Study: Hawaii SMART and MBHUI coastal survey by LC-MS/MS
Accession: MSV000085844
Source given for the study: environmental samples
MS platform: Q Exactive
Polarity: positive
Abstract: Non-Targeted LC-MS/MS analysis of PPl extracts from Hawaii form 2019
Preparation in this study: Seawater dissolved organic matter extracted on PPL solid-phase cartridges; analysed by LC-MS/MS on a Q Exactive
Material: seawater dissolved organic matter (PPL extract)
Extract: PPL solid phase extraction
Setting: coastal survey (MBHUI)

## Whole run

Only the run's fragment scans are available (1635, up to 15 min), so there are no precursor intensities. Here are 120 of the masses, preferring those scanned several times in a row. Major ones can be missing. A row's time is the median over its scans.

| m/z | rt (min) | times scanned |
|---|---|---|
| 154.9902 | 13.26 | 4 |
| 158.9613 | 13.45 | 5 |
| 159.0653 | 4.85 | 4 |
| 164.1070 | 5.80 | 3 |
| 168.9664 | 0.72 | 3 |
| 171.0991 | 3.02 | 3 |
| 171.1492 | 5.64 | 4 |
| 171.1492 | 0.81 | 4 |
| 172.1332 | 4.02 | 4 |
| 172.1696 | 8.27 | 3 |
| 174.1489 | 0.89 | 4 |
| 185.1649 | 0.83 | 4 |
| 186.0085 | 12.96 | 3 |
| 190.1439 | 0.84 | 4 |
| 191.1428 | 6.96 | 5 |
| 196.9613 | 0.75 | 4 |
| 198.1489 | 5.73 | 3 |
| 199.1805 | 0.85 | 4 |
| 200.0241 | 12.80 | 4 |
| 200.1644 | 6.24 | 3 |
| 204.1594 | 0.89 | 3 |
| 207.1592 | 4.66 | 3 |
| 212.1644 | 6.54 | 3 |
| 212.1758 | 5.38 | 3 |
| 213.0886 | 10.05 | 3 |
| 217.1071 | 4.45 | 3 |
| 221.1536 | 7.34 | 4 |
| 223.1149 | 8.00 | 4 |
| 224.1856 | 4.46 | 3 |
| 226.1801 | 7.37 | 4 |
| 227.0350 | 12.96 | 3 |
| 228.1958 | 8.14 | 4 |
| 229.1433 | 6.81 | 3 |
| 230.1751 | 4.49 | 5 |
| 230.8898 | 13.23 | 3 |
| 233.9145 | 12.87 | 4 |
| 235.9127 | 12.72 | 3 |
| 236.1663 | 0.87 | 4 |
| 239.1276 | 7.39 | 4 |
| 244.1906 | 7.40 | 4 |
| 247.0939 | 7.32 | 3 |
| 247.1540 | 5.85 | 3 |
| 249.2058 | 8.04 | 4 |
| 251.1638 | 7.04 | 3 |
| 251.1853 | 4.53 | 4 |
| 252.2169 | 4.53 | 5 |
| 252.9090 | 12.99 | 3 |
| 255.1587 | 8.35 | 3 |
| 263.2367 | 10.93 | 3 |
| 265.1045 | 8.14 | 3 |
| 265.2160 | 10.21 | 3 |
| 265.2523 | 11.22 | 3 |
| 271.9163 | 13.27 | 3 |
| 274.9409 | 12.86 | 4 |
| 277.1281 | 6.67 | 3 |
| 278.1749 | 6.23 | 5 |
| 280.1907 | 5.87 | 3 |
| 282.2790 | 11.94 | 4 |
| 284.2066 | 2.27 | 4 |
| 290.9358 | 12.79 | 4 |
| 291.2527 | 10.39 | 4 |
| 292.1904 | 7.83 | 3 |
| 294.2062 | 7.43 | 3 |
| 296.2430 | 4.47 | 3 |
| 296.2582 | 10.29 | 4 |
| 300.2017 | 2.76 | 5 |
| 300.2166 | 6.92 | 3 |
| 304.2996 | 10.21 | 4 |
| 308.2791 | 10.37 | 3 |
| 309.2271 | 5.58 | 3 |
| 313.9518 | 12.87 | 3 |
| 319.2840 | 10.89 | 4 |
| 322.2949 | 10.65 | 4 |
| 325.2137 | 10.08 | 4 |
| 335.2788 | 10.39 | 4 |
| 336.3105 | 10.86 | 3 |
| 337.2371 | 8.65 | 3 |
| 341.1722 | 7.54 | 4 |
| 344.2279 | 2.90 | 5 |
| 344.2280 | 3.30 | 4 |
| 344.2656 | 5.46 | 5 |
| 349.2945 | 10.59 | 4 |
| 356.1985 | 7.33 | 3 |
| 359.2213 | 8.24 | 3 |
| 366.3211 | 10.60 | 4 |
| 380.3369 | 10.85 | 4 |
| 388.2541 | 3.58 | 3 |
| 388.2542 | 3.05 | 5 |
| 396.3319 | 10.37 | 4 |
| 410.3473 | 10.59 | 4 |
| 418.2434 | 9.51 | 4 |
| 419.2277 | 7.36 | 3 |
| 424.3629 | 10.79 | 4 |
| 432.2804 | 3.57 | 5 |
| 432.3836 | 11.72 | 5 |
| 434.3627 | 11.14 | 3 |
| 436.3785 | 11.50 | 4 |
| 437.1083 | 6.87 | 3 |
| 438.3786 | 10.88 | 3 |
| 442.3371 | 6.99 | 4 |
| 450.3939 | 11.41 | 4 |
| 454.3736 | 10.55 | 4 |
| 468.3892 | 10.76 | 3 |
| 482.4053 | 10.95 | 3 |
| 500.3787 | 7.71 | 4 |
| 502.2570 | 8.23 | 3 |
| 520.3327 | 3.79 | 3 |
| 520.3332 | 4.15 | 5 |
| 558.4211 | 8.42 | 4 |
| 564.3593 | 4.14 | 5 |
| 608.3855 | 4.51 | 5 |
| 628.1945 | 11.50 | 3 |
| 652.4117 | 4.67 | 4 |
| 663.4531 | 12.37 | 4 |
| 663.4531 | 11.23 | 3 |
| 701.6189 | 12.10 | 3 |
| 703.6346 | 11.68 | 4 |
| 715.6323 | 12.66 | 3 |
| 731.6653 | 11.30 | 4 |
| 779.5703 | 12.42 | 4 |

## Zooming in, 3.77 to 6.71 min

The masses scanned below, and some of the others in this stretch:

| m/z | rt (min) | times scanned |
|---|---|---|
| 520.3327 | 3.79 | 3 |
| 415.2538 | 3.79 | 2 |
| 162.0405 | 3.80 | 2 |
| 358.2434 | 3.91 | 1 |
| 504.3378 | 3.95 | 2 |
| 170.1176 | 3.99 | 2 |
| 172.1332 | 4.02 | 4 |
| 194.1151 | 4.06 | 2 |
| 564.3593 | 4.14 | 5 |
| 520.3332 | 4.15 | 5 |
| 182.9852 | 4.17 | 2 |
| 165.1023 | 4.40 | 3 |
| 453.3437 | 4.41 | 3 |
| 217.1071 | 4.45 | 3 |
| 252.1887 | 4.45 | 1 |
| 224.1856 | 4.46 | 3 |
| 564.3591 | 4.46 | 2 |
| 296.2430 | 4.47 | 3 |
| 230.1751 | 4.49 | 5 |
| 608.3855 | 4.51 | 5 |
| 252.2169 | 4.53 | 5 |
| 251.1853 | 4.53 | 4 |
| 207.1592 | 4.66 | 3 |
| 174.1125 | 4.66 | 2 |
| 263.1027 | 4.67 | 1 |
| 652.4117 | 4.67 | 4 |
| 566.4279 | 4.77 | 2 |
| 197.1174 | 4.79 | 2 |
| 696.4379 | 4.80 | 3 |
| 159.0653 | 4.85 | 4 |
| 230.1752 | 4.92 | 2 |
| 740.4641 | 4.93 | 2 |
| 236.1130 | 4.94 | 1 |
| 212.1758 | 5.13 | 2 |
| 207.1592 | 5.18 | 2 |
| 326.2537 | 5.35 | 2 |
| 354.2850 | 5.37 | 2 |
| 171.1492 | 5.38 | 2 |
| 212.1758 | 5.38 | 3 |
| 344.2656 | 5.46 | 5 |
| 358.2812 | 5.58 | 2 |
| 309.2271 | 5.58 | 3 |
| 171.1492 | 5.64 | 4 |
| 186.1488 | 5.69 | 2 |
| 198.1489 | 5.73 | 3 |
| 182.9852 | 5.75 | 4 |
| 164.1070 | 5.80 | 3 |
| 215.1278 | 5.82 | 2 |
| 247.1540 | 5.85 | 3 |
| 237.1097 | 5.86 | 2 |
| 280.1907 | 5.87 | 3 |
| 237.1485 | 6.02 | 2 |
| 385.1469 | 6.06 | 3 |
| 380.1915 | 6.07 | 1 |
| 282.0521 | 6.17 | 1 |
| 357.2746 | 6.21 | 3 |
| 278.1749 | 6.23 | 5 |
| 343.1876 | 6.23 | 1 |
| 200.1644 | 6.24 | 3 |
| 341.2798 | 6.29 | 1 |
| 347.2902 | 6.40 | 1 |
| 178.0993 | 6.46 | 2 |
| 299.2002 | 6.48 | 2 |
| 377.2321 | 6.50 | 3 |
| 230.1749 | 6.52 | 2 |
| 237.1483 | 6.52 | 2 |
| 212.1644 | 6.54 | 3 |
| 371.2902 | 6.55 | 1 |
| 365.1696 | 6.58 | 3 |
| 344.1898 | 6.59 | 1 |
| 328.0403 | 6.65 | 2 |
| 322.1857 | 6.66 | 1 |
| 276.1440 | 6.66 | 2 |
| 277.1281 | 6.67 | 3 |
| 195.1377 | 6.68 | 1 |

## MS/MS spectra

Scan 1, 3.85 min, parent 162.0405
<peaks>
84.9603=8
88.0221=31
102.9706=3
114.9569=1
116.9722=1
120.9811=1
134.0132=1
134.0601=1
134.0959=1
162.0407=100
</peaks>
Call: Best ion formula, uncertain: C6H12NS2+. Confidence 0.51.
Candidates, with the chance of each:
  3-hydroxypropyl N,N-dimethylcarbamodithioate, CN(C)C(=S)SCCCO as [M+H-H2O]+ 0.10
  prop-2-enyl N,N-dimethylcarbamodithioate, C=CCSC(=S)N(C)C as [M+H]+ 0.09
  none of these 0.81
Peak assignments:
  162.0407: C6H12NS2+ precursor
  88.0221: C3H6NS+ loss of C3H6S

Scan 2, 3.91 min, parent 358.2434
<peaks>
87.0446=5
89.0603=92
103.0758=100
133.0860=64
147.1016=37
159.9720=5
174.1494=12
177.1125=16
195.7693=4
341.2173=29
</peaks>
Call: [M+NH4]+ of C15H32O8, probably COCCOCCOCCOCCOCCOCCOCCO. Confidence 0.76. Likely class: Organooxygen compounds.
Candidates for C15H32O8 [M+NH4]+, with the chance of each:
  COCCOCCOCCOCCOCCOCCOCCO 0.76
  none of these 0.24
Peak assignments:
  341.2173: C15H33O8+ loss of NH3
  177.1125: C8H17O4+
  174.1494: C9H20NO2+
  147.1016: C7H15O3+
  133.0860: C6H13O3+
  103.0758: C5H11O2+
  89.0603: C4H9O2+
  87.0446: C4H7O2+

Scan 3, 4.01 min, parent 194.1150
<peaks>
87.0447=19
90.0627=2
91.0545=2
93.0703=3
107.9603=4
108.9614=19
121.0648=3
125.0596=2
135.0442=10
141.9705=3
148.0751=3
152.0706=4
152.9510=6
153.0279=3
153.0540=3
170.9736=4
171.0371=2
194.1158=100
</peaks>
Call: Ion formula C9H17NNaO2+; adduct and structure open. Another ion of the same compound would help confirm this.

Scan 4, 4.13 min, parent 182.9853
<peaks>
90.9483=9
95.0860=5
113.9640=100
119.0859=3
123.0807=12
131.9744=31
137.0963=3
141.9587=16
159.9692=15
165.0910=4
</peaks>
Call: Reads as inorganic or metal-containing ion. A better scan would help confirm this. Confidence 0.78.

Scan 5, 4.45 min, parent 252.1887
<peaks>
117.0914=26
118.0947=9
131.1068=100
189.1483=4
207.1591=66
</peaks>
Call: Likely formula C12H26O5 ([M+H]+, ion C12H27O5+). Confidence 0.84. Likely class: Organooxygen compounds. What was isolated is the M+1 isotope of that ion.

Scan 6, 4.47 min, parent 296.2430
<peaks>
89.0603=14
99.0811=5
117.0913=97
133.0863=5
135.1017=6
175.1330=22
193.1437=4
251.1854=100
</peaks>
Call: [M+NH4]+ of C14H30O5; best candidate, uncertain: CCOCC(C)OCC(C)OCC(C)OCC(C)O. Confidence 0.62. Likely class: Organooxygen compounds.
Candidates for C14H30O5 [M+NH4]+, with the chance of each:
  CCOCC(C)OCC(C)OCC(C)OCC(C)O 0.62
  2-[2-[2-(2-ethoxypropoxy)propoxy]propoxy]propan-1-ol, CCOC(C)COC(C)COC(C)COC(C)CO 0.06
  none of these 0.32
Peak assignments:
  251.1854: C12H27O5+ loss of C2H7N
  193.1437: C9H21O4+
  135.1017: C6H15O3+
  133.0863: C6H13O3+
  117.0913: C6H13O2+
  99.0811: C6H11O+
  89.0603: C4H9O2+

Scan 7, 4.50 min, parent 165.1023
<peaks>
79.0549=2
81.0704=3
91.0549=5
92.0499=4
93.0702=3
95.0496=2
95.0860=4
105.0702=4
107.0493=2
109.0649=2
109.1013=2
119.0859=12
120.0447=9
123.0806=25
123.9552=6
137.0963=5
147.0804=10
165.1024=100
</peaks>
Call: Likely formula C9H12N2O ([M+H]+, ion C9H13N2O+). Confidence 0.77.
Peak assignments:
  165.1024: C9H13N2O+ precursor
  123.0806: C8H11O+ loss of CH2N2
  120.0447: C7H6NO+ loss of C2H7N
  109.1013: C8H13+ loss of CN2O
  109.0649: C7H9O+ loss of C2H4N2
  107.0493: C7H7O+ loss of C2H6N2
  105.0702: C8H9+ loss of CH4N2O
  95.0860: C7H11+ loss of C2H2N2O
  95.0496: C6H7O+ loss of C3H6N2
  93.0702: C7H9+ loss of C2H4N2O
  92.0499: C6H6N+ loss of C3H7NO
  91.0549: C7H7+ loss of C2H6N2O
  81.0704: C6H9+ loss of C3H4N2O
  79.0549: C6H7+ loss of C3H6N2O

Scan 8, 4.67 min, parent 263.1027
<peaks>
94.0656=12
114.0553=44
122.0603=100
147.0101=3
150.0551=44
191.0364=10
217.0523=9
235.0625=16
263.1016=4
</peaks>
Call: [M+H]+ of C13H14N2O4; best candidate, uncertain: Pukeleimide E, C=C1CC(=CC(=O)N2CC(OC)=CC2=O)N(C)C1=O. Confidence 0.65.
Candidates for C13H14N2O4 [M+H]+, with the chance of each:
  Pukeleimide E, C=C1CC(=CC(=O)N2CC(OC)=CC2=O)N(C)C1=O 0.65
  none of these 0.35
Peak assignments:
  263.1016: C13H15N2O4+ precursor
  150.0551: C8H8NO2+
  122.0603: C7H8NO+
  114.0553: C5H8NO2+
  94.0656: C6H8N+

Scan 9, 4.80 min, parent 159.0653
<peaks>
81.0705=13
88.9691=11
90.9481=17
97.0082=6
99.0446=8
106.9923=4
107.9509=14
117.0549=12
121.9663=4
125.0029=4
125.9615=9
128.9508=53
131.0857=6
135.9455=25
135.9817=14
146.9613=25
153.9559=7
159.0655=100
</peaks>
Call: Reads as inorganic or metal-containing ion. Confidence 0.80.

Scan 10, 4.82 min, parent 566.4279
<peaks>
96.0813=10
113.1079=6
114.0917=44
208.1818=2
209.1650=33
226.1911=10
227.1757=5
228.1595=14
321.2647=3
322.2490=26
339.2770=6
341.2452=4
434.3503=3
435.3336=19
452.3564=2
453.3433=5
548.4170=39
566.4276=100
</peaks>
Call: [M+H]+ of C30H55N5O5; best candidate, uncertain: O=C1CCCCCNC(=O)CCCCCNC(=O)CCCCCNC(=O)CCCCCNC(=O)CCCCCN1. Confidence 0.58.
Candidates for C30H55N5O5 [M+H]+, with the chance of each:
  O=C1CCCCCNC(=O)CCCCCNC(=O)CCCCCNC(=O)CCCCCNC(=O)CCCCCN1 0.58
  none of these 0.42
Peak assignments:
  566.4276: C30H56N5O5+ precursor
  548.4170: C30H54N5O4+ loss of H2O
  453.3433: C24H45N4O4+
  435.3336: C24H43N4O3+
  434.3503: C24H44N5O2+
  341.2452: C18H33N2O4+
  339.2770: C18H35N4O2+
  322.2490: C18H32N3O2+
  228.1595: C12H22NO3+
  227.1757: C12H23N2O2+
  226.1911: C12H24N3O+
  209.1650: C12H21N2O+
  208.1818: C12H22N3+
  114.0917: C6H12NO+
  113.1079: C6H13N2+
  96.0813: C6H10N+

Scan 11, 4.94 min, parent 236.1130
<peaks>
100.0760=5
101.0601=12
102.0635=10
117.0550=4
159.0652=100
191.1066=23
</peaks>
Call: [M+NH4]+ of C9H14O6, probably triacetin, CC(=O)OCC(COC(C)=O)OC(C)=O. A better scan would help confirm this. Confidence 0.76.
Candidates for C9H14O6 [M+NH4]+, with the chance of each:
  triacetin, CC(=O)OCC(COC(C)=O)OC(C)=O 0.76
  1,1-diacetyloxypropan-2-yl acetate, CC(=O)OC(C)C(OC(C)=O)OC(C)=O 0.04
  none of these 0.20
Peak assignments:
  159.0652: C7H11O4+ loss of C2H7NO2
  117.0550: C5H9O3+
  101.0601: C5H9O2+

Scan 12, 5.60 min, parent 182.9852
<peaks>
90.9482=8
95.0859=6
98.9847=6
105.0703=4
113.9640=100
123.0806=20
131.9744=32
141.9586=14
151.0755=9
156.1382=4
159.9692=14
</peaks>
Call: Likely iron adduct ion: FeC5H7N2O2+. A better scan would help confirm this. Confidence 0.91.

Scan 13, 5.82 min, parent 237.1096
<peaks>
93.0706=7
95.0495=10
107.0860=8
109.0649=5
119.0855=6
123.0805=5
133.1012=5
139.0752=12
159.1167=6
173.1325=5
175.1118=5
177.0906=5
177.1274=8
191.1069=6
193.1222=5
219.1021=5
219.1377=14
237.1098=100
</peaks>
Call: Best ion formula, uncertain: C11H18NaO4+. This spectrum alone may not be enough to confirm it. Confidence 0.68.
Peak assignments:
  237.1098: C11H18NaO4+ precursor
  177.0906: C11H13O2+
  139.0752: C8H11O2+ loss of C3H7NaO2
  133.1012: C10H13+
  123.0805: C8H11O+
  119.0855: C9H11+
  109.0649: C7H9O+
  107.0860: C8H11+
  95.0495: C6H7O+
  93.0706: C7H9+

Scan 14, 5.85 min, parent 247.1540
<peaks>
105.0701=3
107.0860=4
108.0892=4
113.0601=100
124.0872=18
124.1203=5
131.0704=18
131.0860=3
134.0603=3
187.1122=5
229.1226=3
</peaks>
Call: Likely formula C12H22O5 ([M+H]+, ion C12H23O5+). Confidence 0.77.
Peak assignments:
  131.0704: C6H11O3+
  113.0601: C6H9O2+

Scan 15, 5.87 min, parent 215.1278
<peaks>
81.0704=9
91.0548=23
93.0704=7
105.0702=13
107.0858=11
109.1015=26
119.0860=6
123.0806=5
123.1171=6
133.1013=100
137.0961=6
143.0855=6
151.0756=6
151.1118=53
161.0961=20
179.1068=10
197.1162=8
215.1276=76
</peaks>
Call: A weak lead: FA 11:2;O2, C11H18O4, [M+H]+. Confidence 0.61.
Peak assignments:
  215.1276: C11H19O4+ precursor
  179.1068: C11H15O2+ loss of 2 H2O
  161.0961: C11H13O+ loss of 3 H2O
  151.1118: C10H15O+ loss of CH2O2 + H2O
  151.0756: C9H11O2+
  143.0855: C11H11+
  137.0961: C9H13O+ loss of C2H6O3
  133.1013: C10H13+
  123.1171: C9H15+ loss of C2H4O4
  123.0806: C8H11O+ loss of C3H8O3
  119.0860: C9H11+
  109.1015: C8H13+
  107.0858: C8H11+
  105.0702: C8H9+
  93.0704: C7H9+
  91.0548: C7H7+
  81.0704: C6H9+

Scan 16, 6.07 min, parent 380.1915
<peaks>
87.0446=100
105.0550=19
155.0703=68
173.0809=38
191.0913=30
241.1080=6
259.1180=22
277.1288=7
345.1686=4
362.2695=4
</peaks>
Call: [M+NH4]+ of C16H26O9, probably CC(O)CC(=O)OC(C)CC(=O)OC(C)CC(=O)OC(C)CC(=O)O. Confidence 0.71. Likely class: Carboxylic acids and derivatives.
Candidates for C16H26O9 [M+NH4]+, with the chance of each:
  CC(O)CC(=O)OC(C)CC(=O)OC(C)CC(=O)OC(C)CC(=O)O 0.71
  none of these 0.29
Peak assignments:
  277.1288: C12H21O7+
  259.1180: C12H19O6+
  191.0913: C8H15O5+
  173.0809: C8H13O4+
  155.0703: C8H11O3+
  105.0550: C4H9O3+
  87.0446: C4H7O2+

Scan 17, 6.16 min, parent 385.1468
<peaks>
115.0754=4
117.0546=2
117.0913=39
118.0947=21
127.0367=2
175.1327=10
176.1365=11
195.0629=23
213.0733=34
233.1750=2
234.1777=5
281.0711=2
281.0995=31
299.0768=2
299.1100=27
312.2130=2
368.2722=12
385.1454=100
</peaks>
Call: Appears at about the same time as scan 16, and the two masses fit one molecule, C16H26O9, as [M+NH4]+ there and [M+Na]+ here. Going by this scan only: Low-mass fragments fit 117.0913 C6H13O2+, 117.0546 C5H9O3+, 115.0754 C6H11O2+. Ranked ion formulas (unconfirmed): C16H26NaO9+, score 0.32.

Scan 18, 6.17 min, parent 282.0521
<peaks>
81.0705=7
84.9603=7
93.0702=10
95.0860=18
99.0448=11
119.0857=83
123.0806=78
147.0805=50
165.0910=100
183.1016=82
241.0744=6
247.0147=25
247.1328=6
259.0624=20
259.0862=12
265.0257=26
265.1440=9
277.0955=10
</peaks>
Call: Neutral losses: NH3 to 265.0257, H2O + NH3 to 247.0147. Low-mass fragments fit 123.0806 C8H11O+, 119.0857 C9H11+, 99.0448 C5H7O2+, 95.0860 C7H11+, 93.0702 C7H9+, 81.0705 C6H9+.

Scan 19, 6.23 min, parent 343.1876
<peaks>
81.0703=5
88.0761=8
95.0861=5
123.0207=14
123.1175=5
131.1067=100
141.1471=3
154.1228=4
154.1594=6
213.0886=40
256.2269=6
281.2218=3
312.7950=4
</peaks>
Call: Low-mass fragments fit 154.1594 C10H20N+, 131.1067 C7H15O2+, 88.0761 C4H10NO+. Ranked ion formulas (unconfirmed): C19H28NaO4+, score 0.12.

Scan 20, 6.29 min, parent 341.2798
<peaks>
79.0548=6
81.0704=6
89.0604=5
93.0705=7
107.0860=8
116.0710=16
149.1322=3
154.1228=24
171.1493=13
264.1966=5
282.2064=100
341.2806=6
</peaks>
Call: Best ion formula, uncertain: C19H37N2O3+. Confidence 0.81.
Peak assignments:
  341.2806: C19H37N2O3+ precursor
  282.2064: C16H28NO3+ loss of C3H9N
  264.1966: C16H26NO2+
  171.1493: C9H19N2O+
  154.1228: C9H16NO+
  116.0710: C5H10NO2+
  107.0860: C8H11+
  93.0705: C7H9+
  81.0704: C6H9+
  79.0548: C6H7+

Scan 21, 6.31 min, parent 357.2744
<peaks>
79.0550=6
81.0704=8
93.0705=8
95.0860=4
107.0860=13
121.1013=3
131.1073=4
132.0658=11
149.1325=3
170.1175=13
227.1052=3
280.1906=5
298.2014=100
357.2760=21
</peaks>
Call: Neutral losses: C3H9N to 298.2014. Ranked ion formulas (unconfirmed): C19H37N2O4+, score 0.76. Top candidate: [M+H]+ of C19H36N2O4. Assuming C19H37N2O4+: fragment formulas: 298.2014 C16H28NO4+, 280.1906 C16H26NO3+, 170.1175 C9H16NO2+, 132.0658 C5H10NO3+, 107.0860 C8H11+, 93.0705 C7H9+, 81.0704 C6H9+, 79.0550 C6H7+.

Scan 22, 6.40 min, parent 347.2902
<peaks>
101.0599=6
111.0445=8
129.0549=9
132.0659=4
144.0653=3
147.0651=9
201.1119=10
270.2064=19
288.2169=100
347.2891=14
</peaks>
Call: Neutral losses: C3H9N to 288.2169. Ranked ion formulas (unconfirmed): C18H39N2O4+, score 0.52. Assuming C18H39N2O4+: fragment formulas: 288.2169 C15H30NO4+, 270.2064 C15H28NO3+, 147.0651 C6H11O4+, 129.0549 C6H9O3+, 111.0445 C6H7O2+, 101.0599 C5H9O2+.

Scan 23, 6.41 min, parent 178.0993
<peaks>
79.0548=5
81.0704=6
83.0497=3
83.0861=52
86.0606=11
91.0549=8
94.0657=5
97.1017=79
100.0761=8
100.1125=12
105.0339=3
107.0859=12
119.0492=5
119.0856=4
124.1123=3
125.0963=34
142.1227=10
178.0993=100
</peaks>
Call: [M+H]+ of C8H16ClNO; best candidate, uncertain: 8-chlorooctanamide, NC(=O)CCCCCCCCl. Confidence 0.64. Likely class: Fatty Acyls.
Candidates for C8H16ClNO [M+H]+, with the chance of each:
  8-chlorooctanamide, NC(=O)CCCCCCCCl 0.64
  none of these 0.36
Peak assignments:
  178.0993: C8H17ClNO+ precursor
  142.1227: C8H16NO+ loss of HCl
  100.1125: C6H14N+ loss of C2H3ClO
  100.0761: C5H10NO+ loss of C3H7Cl
  97.1017: C7H13+ loss of CH4ClNO
  86.0606: C4H8NO+ loss of C4H9Cl
  83.0861: C6H11+ loss of C2H6ClNO
  83.0497: C5H7O+
  81.0704: C6H9+
  79.0548: C6H7+

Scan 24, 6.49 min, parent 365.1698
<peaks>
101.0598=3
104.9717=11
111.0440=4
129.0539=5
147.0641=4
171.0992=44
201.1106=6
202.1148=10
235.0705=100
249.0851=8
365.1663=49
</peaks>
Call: Likely formula C14H31O7P ([M+Na]+, ion C14H31NaO7P+). Confidence 0.72.
Peak assignments:
  235.0705: C7H17NaO5P+
  201.1106: C8H18NaO4+
  171.0992: C7H16NaO3+
  104.9717: H3NaO3P+

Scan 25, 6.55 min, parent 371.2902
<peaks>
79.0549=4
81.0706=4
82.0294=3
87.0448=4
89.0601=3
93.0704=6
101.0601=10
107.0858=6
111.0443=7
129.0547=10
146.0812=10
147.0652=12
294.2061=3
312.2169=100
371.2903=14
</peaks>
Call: Best ion formula, uncertain: C20H39N2O4+. Confidence 0.69.
Peak assignments:
  371.2903: C20H39N2O4+ precursor
  312.2169: C17H30NO4+ loss of C3H9N
  147.0652: C6H11O4+
  146.0812: C6H12NO3+
  129.0547: C6H9O3+
  111.0443: C6H7O2+
  107.0858: C8H11+
  101.0601: C5H9O2+
  93.0704: C7H9+
  87.0448: C4H7O2+
  81.0706: C6H9+
  79.0549: C6H7+

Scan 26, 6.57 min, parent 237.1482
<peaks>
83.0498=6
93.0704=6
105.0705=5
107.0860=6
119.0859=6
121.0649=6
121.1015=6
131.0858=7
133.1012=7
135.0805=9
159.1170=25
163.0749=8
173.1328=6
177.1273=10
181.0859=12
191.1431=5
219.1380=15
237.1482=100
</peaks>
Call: Likely formula C14H20O3 ([M+H]+, ion C14H21O3+). Confidence 0.89.
Peak assignments:
  237.1482: C14H21O3+ precursor
  219.1380: C14H19O2+ loss of H2O
  191.1431: C13H19O+ loss of CH2O2
  181.0859: C10H13O3+ loss of C4H8
  177.1273: C12H17O+ loss of C2H4O2
  173.1328: C13H17+ loss of CH2O2 + H2O
  163.0749: C10H11O2+ loss of C4H10O
  159.1170: C12H15+ loss of C2H6O3
  135.0805: C9H11O+
  133.1012: C10H13+
  131.0858: C10H11+
  121.1015: C9H13+
  121.0649: C8H9O+
  119.0859: C9H11+
  107.0860: C8H11+
  105.0705: C8H9+
  93.0704: C7H9+
  83.0498: C5H7O+

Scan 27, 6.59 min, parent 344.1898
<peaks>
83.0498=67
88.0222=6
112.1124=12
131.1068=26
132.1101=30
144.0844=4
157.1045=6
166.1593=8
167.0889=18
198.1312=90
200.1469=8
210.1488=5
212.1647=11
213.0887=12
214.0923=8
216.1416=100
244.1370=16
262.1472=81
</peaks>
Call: Likely formula C17H29NO4S ([M+H]+, ion C17H30NO4S+). Confidence 0.86.
Peak assignments:
  262.1472: C12H24NO3S+ loss of C5H6O
  244.1370: C12H22NO2S+
  216.1416: C11H22NOS+
  212.1647: C12H22NO2+
  210.1488: C12H20NO2+
  200.1469: C11H22NS+
  198.1312: C11H20NS+
  167.0889: C10H15S+
  166.1593: C11H20N+
  157.1045: C9H17S+
  144.0844: C7H14NS+
  131.1068: C7H15O2+
  112.1124: C7H14N+
  88.0222: C3H6NS+
  83.0498: C5H7O+

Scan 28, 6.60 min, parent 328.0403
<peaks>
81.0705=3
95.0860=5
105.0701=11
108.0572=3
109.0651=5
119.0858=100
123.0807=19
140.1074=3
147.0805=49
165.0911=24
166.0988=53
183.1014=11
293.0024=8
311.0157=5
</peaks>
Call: Low-mass fragments fit 123.0807 C8H11O+, 119.0858 C9H11+, 109.0651 C7H9O+, 105.0701 C8H9+. Ranked ion formulas (unconfirmed): C14H15ClNO4S+, score 0.40.

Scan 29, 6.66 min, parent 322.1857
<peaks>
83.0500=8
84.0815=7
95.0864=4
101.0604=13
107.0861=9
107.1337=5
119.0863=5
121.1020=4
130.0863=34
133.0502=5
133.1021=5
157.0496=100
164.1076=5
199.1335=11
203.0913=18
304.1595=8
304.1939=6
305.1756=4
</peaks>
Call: Best ion formula, uncertain: C14H28NO7+. Confidence 0.65.
Peak assignments:
  203.0913: C9H15O5+
  199.1335: C11H19O3+
  164.1076: C10H14NO+
  157.0496: C7H9O4+
  133.1021: C10H13+
  133.0502: C5H9O4+
  121.1020: C9H13+
  119.0863: C9H11+
  107.0861: C8H11+
  101.0604: C5H9O2+
  95.0864: C7H11+
  83.0500: C5H7O+

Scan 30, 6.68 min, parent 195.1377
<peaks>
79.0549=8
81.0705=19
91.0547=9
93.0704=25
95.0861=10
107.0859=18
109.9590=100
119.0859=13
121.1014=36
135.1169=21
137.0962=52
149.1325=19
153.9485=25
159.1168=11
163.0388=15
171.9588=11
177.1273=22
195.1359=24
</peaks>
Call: Likely formula C12H18O2 ([M+H]+, ion C12H19O2+). Confidence 0.81.
Peak assignments:
  177.1273: C12H17O+ loss of H2O
  159.1168: C12H15+ loss of 2 H2O
  149.1325: C11H17+ loss of CH2O2
  137.0962: C9H13O+ loss of C3H6O
  135.1169: C10H15+ loss of C2H4O2
  121.1014: C9H13+ loss of C3H6O2
  119.0859: C9H11+ loss of C3H8O2
  107.0859: C8H11+ loss of C4H8O2
  95.0861: C7H11+
  93.0704: C7H9+
  91.0547: C7H7+
  81.0705: C6H9+
  79.0549: C6H7+

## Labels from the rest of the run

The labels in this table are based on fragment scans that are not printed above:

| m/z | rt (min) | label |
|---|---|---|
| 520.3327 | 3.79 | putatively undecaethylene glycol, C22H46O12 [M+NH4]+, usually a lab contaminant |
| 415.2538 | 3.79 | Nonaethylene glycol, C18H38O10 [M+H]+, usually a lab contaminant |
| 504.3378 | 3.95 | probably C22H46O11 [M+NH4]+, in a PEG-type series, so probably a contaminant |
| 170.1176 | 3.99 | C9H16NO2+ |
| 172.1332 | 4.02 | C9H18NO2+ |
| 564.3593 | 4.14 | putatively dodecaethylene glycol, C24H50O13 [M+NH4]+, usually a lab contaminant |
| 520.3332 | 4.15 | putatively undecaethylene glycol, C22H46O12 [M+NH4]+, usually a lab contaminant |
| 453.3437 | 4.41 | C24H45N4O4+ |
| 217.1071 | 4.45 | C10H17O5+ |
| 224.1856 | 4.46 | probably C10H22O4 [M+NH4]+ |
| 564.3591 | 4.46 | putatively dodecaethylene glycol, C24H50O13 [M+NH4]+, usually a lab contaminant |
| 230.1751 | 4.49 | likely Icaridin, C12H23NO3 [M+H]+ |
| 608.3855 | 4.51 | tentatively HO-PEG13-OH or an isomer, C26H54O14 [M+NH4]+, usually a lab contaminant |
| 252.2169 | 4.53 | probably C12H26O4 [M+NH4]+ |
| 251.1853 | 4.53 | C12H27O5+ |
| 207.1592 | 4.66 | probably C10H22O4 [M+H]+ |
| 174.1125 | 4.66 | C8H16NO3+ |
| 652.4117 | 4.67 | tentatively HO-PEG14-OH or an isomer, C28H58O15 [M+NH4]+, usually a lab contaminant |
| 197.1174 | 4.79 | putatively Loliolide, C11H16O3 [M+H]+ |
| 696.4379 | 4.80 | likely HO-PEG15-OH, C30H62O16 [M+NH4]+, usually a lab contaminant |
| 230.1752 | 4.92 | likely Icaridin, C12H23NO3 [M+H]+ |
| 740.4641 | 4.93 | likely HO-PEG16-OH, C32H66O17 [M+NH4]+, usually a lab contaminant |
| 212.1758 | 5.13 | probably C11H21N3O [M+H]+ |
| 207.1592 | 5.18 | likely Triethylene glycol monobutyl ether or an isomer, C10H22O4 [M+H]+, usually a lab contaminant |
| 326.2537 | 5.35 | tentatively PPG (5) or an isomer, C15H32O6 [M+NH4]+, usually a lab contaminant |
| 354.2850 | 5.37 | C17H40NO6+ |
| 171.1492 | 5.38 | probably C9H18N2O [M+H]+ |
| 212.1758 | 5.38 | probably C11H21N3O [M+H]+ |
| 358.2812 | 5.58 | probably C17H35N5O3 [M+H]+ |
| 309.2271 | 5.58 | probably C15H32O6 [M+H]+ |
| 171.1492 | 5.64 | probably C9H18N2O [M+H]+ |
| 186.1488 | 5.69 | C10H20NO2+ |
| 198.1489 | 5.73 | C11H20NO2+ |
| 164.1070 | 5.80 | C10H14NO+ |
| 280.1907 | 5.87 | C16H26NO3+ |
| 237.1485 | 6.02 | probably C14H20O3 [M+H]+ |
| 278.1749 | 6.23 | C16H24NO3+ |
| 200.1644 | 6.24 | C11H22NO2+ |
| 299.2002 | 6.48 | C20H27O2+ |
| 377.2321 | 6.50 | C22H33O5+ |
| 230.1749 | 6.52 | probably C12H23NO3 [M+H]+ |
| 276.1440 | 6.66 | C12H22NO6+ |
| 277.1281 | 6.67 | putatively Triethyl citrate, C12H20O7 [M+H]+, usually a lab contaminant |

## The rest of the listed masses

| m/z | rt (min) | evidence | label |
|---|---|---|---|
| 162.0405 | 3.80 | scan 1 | tentatively C6H12NS2+ |
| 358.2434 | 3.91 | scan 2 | likely COCCOCCOCCOCCOCCOCCOCCO, C15H32O8 [M+NH4]+, usually a lab contaminant |
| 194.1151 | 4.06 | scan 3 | probably C9H17NNaO2+ |
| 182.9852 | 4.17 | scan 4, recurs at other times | probably an inorganic or metal-containing ion (perhaps background, or a peak's tail) |
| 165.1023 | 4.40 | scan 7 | probably C9H12N2O [M+H]+ |
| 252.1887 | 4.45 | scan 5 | perhaps an isotope peak of C12H27O5+ |
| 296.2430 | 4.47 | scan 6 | tentatively CCOCC(C)OCC(C)OCC(C)OCC(C)O, C14H30O5 [M+NH4]+, usually a lab contaminant |
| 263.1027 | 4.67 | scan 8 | tentatively Pukeleimide E, C13H14N2O4 [M+H]+ |
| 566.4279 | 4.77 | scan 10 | tentatively O=C1CCCCCNC(=O)CCCCCNC(=O)CCCCCNC(=O)CCCCCNC(=O)CCCCCN1, C30H55N5O5 [M+H]+, usually a lab contaminant |
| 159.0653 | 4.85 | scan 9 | probably an inorganic or metal-containing ion |
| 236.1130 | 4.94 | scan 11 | likely triacetin, C9H14O6 [M+NH4]+ |
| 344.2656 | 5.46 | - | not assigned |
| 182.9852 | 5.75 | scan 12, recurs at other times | probably an iron adduct ion (perhaps background, or a peak's tail) |
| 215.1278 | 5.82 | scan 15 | tentatively FA 11:2;O2, C11H18O4 [M+H]+ |
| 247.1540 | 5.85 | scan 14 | probably C12H22O5 [M+H]+ |
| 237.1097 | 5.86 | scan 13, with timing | probably [M+Na]+ of the molecule that gives 215.1278 (tentatively FA 11:2;O2) |
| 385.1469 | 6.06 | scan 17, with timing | probably [M+Na]+ of the molecule that gives 380.1915 (C16H26O9) |
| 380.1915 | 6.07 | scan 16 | likely CC(O)CC(=O)OC(C)CC(=O)OC(C)CC(=O)OC(C)CC(=O)O, C16H26O9 [M+NH4]+ |
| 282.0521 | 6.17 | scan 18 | not assigned |
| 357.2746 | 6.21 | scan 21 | not assigned |
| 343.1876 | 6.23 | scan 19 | not assigned |
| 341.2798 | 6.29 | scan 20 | tentatively C19H37N2O3+ |
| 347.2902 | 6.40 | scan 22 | not assigned |
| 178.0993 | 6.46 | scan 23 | tentatively 8-chlorooctanamide, C8H16ClNO [M+H]+ |
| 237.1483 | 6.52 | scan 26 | probably C14H20O3 [M+H]+ |
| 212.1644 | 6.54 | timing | probably [M+H-H2O]+ of the molecule that gives 230.1749 (C12H23NO3) |
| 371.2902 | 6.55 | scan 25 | tentatively C20H39N2O4+ |
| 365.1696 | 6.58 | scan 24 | probably C14H31O7P [M+Na]+ |
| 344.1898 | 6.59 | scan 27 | probably C17H29NO4S [M+H]+ |
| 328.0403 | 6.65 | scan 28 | not assigned |
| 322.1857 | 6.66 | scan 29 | tentatively C14H28NO7+ |
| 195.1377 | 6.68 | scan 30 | probably C12H18O2 [M+H]+ |

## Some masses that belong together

- At 5.82 min, 2 masses probably come from one molecule, tentatively FA 11:2;O2 (C11H18O4): 215.1278 [M+H]+ and 237.1097 [M+Na]+.
- At 6.07 min, 2 masses probably come from one molecule, likely CC(O)CC(=O)OC(C)CC(=O)OC(C)CC(=O)OC(C)CC(=O)O (C16H26O9): 380.1915 [M+NH4]+ and 385.1469 [M+Na]+.
- At 6.52 min, 2 masses probably come from one molecule, C12H23NO3: 230.1749 [M+H]+ and 212.1644 [M+H-H2O]+.